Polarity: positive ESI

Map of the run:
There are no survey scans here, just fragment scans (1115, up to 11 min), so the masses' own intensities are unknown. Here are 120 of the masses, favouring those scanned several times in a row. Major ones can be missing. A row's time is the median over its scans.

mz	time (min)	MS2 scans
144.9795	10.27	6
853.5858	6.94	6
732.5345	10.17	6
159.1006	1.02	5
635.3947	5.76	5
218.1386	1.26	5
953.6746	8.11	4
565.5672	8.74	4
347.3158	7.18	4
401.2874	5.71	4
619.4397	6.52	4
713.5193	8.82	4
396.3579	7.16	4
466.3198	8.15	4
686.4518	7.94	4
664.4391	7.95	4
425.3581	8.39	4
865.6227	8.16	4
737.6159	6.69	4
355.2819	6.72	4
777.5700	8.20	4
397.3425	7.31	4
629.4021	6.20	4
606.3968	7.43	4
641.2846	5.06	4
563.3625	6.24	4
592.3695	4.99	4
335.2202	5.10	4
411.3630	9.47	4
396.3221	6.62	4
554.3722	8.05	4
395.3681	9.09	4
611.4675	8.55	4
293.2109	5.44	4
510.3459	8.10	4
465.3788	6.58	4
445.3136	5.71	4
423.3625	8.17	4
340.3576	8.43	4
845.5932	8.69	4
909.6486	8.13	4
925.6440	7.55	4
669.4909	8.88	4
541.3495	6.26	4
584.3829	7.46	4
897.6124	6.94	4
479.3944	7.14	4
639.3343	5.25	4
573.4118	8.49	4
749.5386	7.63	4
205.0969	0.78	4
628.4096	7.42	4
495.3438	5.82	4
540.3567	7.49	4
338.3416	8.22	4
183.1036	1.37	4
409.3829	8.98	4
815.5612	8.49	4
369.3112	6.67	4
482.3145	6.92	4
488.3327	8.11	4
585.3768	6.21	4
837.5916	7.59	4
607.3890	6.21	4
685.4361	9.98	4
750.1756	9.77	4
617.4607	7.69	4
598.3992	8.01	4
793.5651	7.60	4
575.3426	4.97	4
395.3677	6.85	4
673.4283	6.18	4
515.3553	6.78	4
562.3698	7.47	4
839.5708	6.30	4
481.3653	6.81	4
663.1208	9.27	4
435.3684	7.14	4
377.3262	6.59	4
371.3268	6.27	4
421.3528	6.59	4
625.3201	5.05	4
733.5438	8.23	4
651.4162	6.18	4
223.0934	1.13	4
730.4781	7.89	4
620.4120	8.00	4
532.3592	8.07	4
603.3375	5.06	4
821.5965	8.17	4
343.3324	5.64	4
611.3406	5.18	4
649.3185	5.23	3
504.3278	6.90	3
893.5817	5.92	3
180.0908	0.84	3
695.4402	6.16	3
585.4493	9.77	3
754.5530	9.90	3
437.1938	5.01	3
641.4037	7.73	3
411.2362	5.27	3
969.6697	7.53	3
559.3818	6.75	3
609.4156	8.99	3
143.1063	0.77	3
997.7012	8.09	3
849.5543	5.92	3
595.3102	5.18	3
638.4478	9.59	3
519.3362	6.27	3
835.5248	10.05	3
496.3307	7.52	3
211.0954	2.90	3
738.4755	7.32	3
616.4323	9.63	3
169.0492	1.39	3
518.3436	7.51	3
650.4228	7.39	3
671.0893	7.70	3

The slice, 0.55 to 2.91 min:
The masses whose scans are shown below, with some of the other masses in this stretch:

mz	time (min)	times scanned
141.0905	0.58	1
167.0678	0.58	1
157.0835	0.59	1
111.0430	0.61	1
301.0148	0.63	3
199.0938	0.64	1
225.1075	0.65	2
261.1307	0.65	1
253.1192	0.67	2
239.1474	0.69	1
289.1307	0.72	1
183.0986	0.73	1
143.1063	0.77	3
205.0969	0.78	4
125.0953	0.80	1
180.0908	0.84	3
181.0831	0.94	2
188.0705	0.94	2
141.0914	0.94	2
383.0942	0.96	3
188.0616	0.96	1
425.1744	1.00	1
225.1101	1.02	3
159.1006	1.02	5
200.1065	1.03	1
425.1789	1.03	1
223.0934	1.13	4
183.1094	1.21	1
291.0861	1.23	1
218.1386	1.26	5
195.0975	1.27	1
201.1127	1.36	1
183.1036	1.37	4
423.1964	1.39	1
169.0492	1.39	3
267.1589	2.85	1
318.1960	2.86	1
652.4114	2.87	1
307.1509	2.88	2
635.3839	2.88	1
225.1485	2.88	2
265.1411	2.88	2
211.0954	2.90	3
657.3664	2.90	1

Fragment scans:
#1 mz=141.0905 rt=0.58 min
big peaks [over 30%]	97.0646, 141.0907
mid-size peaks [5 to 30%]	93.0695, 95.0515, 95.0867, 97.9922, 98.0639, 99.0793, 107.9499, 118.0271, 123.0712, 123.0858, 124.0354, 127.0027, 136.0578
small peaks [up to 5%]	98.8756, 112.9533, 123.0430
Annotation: Mass differences fit C2H2O to 99.0793. The ion is C8H13O2+. A better scan would help confirm this.

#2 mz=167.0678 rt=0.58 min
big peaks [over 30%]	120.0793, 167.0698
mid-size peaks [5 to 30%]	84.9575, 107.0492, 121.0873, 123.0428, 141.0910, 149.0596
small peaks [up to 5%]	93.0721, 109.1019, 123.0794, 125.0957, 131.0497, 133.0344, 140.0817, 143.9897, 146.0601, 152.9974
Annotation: No confident formula. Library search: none.

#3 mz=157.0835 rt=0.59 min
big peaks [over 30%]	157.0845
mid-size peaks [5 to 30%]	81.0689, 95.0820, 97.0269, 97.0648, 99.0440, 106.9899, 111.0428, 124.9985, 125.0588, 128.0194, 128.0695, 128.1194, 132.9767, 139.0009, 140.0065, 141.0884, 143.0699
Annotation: The ion is C6H14NaO3+. Another ion of the same compound would help confirm this.

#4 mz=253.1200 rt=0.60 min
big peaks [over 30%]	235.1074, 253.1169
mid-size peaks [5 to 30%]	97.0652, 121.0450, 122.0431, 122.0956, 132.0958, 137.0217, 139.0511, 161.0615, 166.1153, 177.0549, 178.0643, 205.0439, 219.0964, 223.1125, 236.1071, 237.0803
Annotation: By mass alone: 122.0956 C8H12N+, 97.0652 C6H9O+. No confident formula. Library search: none.

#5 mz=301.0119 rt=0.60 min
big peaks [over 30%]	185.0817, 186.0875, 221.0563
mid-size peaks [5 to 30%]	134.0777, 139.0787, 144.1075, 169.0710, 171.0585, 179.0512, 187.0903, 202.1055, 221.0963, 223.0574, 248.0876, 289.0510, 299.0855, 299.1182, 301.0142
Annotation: No confident formula. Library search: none.

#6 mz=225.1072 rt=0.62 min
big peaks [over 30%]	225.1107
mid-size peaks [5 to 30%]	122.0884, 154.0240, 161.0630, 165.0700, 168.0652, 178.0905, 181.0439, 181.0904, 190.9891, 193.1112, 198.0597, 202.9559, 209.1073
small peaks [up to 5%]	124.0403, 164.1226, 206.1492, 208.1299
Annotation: No confident formula. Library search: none.

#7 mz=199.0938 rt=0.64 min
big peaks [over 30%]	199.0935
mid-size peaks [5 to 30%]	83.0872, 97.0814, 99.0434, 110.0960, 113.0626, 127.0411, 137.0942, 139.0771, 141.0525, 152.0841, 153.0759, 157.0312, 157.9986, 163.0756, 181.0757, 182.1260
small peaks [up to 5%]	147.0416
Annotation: Tentative composition C8H16NaO4+. A better scan would help confirm this.

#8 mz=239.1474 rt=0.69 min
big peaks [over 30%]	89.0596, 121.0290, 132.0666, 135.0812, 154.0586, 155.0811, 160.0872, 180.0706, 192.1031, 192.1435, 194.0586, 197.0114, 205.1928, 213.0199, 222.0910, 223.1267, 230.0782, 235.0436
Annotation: By mass alone: 89.0596 C4H9O2+. Commonly read as 89.0596 (polyethylene glycol unit), though other structures fit. No confident formula. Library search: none.

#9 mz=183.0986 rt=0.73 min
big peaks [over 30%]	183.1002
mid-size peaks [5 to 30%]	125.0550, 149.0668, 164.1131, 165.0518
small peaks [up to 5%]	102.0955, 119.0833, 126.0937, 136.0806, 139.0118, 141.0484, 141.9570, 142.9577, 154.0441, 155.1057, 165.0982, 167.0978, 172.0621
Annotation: Reads as inorganic or metal-containing ion. A better scan would help confirm this.

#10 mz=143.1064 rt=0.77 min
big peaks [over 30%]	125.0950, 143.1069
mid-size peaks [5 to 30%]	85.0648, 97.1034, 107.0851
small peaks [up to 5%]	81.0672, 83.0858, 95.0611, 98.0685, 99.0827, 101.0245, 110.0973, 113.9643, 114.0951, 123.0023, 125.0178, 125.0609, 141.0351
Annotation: Mass differences fit H2O to 125.0950, 2 H2O to 107.0851. Ion C8H15O2+, likely [M+H]+ of C8H14O2; structure open. A better scan would help confirm this.
Structure candidates for C8H14O2 [M+H]+, most likely first:
- CCCC1CCCC(=O)O1: 0.28
- gamma-Octanolactone, CCCCC1CCC(=O)O1: 0.09
- 4-butyloxolan-2-one, CCCCC1COC(=O)C1: 0.06
- not listed: 0.57

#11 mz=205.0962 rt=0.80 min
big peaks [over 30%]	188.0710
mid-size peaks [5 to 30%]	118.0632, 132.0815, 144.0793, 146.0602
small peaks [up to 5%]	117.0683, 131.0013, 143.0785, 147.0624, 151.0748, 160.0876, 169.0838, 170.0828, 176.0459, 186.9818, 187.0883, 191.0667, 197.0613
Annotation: Ion C11H13N2O2+, likely [M+H]+ of C11H12N2O2; structure open. A better scan would help confirm this.
Structure candidates for C11H12N2O2 [M+H]+, most likely first:
- 2-(1H-indol-3-ylmethylamino)acetic acid, O=C(O)CNCc1c[nH]c2ccccc12: 0.13
- Tryptophan, NC(Cc1c[nH]c2ccccc12)C(=O)O: 0.11
- not listed: 0.76

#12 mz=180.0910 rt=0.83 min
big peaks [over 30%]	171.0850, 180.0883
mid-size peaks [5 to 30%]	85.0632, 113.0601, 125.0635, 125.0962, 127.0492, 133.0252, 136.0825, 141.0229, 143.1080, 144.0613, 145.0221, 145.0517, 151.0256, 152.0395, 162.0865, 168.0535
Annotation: By mass alone: 113.0601 C6H9O2+. No confident formula. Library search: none.

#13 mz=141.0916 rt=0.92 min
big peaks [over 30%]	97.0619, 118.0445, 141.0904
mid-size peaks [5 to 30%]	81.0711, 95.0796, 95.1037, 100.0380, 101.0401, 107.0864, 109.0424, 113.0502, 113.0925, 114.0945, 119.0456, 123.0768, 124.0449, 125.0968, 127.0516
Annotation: The ion is C8H13O2+. A better scan would help confirm this. Some main peaks are unassigned, so the spectrum may be mixed.

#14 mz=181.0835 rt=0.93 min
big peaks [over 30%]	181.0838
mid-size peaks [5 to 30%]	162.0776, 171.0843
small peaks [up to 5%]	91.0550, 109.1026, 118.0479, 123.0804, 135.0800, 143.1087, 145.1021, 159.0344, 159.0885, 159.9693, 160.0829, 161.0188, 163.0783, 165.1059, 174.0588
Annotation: Tentative composition C8H14NaO3+. A better scan would help confirm this.

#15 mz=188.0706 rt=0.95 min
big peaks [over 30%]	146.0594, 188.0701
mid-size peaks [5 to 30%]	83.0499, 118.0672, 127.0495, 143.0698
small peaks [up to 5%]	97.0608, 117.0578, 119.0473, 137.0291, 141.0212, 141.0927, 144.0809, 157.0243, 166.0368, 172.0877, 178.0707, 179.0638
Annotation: Mass differences fit C2H2O to 146.0594. Fragment formulas: 146.0594 C9H8NO+, 144.0809 C10H10N+, 83.0499 C5H7O+. The ion is C11H10NO2+.

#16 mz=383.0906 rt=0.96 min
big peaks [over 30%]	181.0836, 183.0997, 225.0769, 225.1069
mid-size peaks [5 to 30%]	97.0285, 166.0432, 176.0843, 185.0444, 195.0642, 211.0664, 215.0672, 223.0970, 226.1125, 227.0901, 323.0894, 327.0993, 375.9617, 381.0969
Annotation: By mass alone: 97.0285 C5H5O2+. No confident formula. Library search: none.

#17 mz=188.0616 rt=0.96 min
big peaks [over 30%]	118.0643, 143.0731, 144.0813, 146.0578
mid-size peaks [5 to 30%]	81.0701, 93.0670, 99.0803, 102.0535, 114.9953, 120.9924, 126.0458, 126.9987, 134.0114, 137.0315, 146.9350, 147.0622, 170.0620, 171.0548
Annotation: No confident formula. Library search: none.

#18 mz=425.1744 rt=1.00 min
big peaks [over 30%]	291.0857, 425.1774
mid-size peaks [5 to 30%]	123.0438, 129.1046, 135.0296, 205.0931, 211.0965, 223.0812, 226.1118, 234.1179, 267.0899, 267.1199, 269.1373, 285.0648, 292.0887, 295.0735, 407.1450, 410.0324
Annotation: By mass alone: 123.0438 C7H7O2+. No confident formula. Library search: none.

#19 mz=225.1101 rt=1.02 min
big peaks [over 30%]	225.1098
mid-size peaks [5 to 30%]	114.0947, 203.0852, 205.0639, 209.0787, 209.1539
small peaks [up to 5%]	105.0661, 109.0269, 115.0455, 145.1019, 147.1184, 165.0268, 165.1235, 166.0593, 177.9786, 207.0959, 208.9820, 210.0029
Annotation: Tentative composition C10H18NaO4+. A better scan would help confirm this.

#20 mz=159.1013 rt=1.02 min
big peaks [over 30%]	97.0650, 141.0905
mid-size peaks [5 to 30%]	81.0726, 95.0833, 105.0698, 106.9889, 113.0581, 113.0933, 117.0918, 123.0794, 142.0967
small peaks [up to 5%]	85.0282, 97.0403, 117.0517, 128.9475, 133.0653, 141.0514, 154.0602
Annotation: Mass differences fit H2O to 141.0905. Ion C8H15O3+, likely [M+H]+ of C8H14O3; structure open. A better scan would help confirm this.

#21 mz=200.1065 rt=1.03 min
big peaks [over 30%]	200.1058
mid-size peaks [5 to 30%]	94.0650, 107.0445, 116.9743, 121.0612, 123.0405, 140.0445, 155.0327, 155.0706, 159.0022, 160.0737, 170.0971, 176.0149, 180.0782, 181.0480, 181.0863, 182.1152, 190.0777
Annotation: Tentative composition C13H14NO+. A better scan would help confirm this.

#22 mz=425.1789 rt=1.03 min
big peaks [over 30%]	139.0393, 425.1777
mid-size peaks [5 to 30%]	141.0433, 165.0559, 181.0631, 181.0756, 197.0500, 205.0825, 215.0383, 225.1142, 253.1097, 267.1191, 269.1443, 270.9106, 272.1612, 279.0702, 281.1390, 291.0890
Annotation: Tentative composition C19H30NaO9+. Another ion of the same compound would help confirm this.

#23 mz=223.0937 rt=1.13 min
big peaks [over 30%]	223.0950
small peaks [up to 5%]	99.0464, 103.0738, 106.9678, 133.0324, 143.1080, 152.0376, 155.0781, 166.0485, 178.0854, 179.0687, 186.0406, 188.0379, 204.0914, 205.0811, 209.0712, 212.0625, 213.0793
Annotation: Tentative composition C10H16NaO4+. A better scan would help confirm this.

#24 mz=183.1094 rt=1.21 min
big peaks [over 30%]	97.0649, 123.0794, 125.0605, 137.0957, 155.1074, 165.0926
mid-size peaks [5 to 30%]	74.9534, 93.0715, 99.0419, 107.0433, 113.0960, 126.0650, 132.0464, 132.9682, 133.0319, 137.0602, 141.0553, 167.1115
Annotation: By mass alone: 113.0960 C7H13O+. No confident formula. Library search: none.

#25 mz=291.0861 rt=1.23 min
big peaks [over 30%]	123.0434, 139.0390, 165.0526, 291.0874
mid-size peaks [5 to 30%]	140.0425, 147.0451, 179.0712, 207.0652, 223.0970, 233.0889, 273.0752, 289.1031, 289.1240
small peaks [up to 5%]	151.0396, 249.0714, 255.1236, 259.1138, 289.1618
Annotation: Tentatively epicatechin, Oc1cc(O)c2c(c1)OC(c1ccc(O)c(O)c1)C(O)C2 (C15H14O6, [M+H]+). A better scan would help confirm this.
Structure candidates for C15H14O6 [M+H]+, most likely first:
- epicatechin, Oc1cc(O)c2c(c1)OC(c1ccc(O)c(O)c1)C(O)C2: 0.54
- 3`,4,4`,5,7-Pentahydroxyflavan, Oc1cc(O)c2c(c1)OC(c1ccc(O)c(O)c1)CC2O: 0.03
- not listed: 0.43

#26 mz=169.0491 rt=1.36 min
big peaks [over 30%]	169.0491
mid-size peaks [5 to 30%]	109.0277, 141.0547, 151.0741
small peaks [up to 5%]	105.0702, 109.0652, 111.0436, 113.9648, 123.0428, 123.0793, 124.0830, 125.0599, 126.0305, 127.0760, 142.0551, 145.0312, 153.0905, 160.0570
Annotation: Mass differences fit CO to 141.0547, C2H4O2 to 109.0277. Ion C8H9O4+, likely [M+H]+ of C8H8O4; structure open. A better scan would help confirm this.
Structure candidates for C8H8O4 [M+H]+, most likely first:
- 2-hydroxy-5-methoxy-3-methylcyclohexa-2,5-diene-1,4-dione, COC1=CC(=O)C(O)=C(C)C1=O: 0.06
- 2,6-Dimethoxyquinone, COC1=CC(=O)C=C(OC)C1=O: 0.06
- (2-hydroxy-4-methoxyphenyl) formate, COc1ccc(OC=O)c(O)c1: 0.03
- not listed: 0.85

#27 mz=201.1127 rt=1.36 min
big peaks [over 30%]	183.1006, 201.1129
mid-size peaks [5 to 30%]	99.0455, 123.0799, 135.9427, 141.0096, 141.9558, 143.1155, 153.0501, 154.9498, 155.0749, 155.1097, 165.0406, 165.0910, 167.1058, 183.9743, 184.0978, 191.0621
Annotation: Mass differences fit 2 H2O to 165.0910. Ion C10H17O4+, likely [M+H]+ of C10H16O4; structure open.

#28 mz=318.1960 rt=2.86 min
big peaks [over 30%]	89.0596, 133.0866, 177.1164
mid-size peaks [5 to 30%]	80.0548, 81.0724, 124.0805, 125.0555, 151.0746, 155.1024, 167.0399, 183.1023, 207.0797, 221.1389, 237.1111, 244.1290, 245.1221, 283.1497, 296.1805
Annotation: By mass alone: 89.0596 C4H9O2+. Commonly read as 89.0596 (polyethylene glycol unit), though other structures fit. No confident formula. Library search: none.

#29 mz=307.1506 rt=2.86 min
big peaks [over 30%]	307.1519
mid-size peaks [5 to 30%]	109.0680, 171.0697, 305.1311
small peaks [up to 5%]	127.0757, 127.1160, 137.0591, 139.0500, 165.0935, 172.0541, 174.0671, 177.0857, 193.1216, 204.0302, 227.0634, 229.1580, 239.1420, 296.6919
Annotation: Tentative composition C15H24NaO5+. A better scan would help confirm this.

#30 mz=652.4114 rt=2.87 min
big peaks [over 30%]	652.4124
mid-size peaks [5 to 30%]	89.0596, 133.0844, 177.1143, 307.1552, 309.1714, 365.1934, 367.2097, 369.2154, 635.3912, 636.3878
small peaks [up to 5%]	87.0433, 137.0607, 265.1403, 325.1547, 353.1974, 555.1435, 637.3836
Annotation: Tentative composition C28H62NO15+.

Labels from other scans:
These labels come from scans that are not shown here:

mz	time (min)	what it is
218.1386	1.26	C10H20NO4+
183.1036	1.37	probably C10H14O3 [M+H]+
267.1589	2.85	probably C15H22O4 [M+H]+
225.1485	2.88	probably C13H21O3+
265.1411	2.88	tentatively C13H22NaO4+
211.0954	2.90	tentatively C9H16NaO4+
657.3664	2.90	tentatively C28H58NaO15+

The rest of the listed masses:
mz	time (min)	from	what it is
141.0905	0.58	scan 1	probably C8H13O2+
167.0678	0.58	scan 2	unlabelled
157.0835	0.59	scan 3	probably C6H14NaO3+
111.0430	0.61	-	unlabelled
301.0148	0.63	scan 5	unlabelled
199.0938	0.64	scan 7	tentatively C8H16NaO4+
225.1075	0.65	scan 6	unlabelled
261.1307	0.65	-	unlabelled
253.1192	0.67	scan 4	unlabelled
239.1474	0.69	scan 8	unlabelled
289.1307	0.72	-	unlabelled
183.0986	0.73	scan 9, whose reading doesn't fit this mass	unlabelled
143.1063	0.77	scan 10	probably C8H14O2 [M+H]+
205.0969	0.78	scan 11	probably C11H12N2O2 [M+H]+
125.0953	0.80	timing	probably [M+H-H2O]+ of the molecule that gives 143.1063 (C8H14O2)
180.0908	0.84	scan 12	unlabelled
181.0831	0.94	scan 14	tentatively C8H14NaO3+
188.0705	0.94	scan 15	probably C11H10NO2+
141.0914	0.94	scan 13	probably C8H13O2+ (the spectrum may be mixed)
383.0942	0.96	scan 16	unlabelled
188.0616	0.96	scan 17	unlabelled
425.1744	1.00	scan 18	unlabelled
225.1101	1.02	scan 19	tentatively C10H18NaO4+
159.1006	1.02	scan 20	probably C8H14O3 [M+H]+
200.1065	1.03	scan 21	tentatively C13H14NO+
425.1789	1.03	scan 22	tentatively C19H30NaO9+
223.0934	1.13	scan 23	tentatively C10H16NaO4+
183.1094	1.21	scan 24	unlabelled
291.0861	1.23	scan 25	tentatively epicatechin, C15H14O6 [M+H]+
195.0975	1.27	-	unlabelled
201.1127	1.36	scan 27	probably C10H16O4 [M+H]+
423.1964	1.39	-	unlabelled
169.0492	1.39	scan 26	probably C8H8O4 [M+H]+
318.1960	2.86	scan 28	unlabelled
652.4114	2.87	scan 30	tentatively C28H62NO15+
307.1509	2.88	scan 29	tentatively C15H24NaO5+
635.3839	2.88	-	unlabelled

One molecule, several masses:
- At 0.77 min, 2 masses probably come from one molecule, C8H14O2: 143.1063 [M+H]+ and 125.0953 [M+H-H2O]+.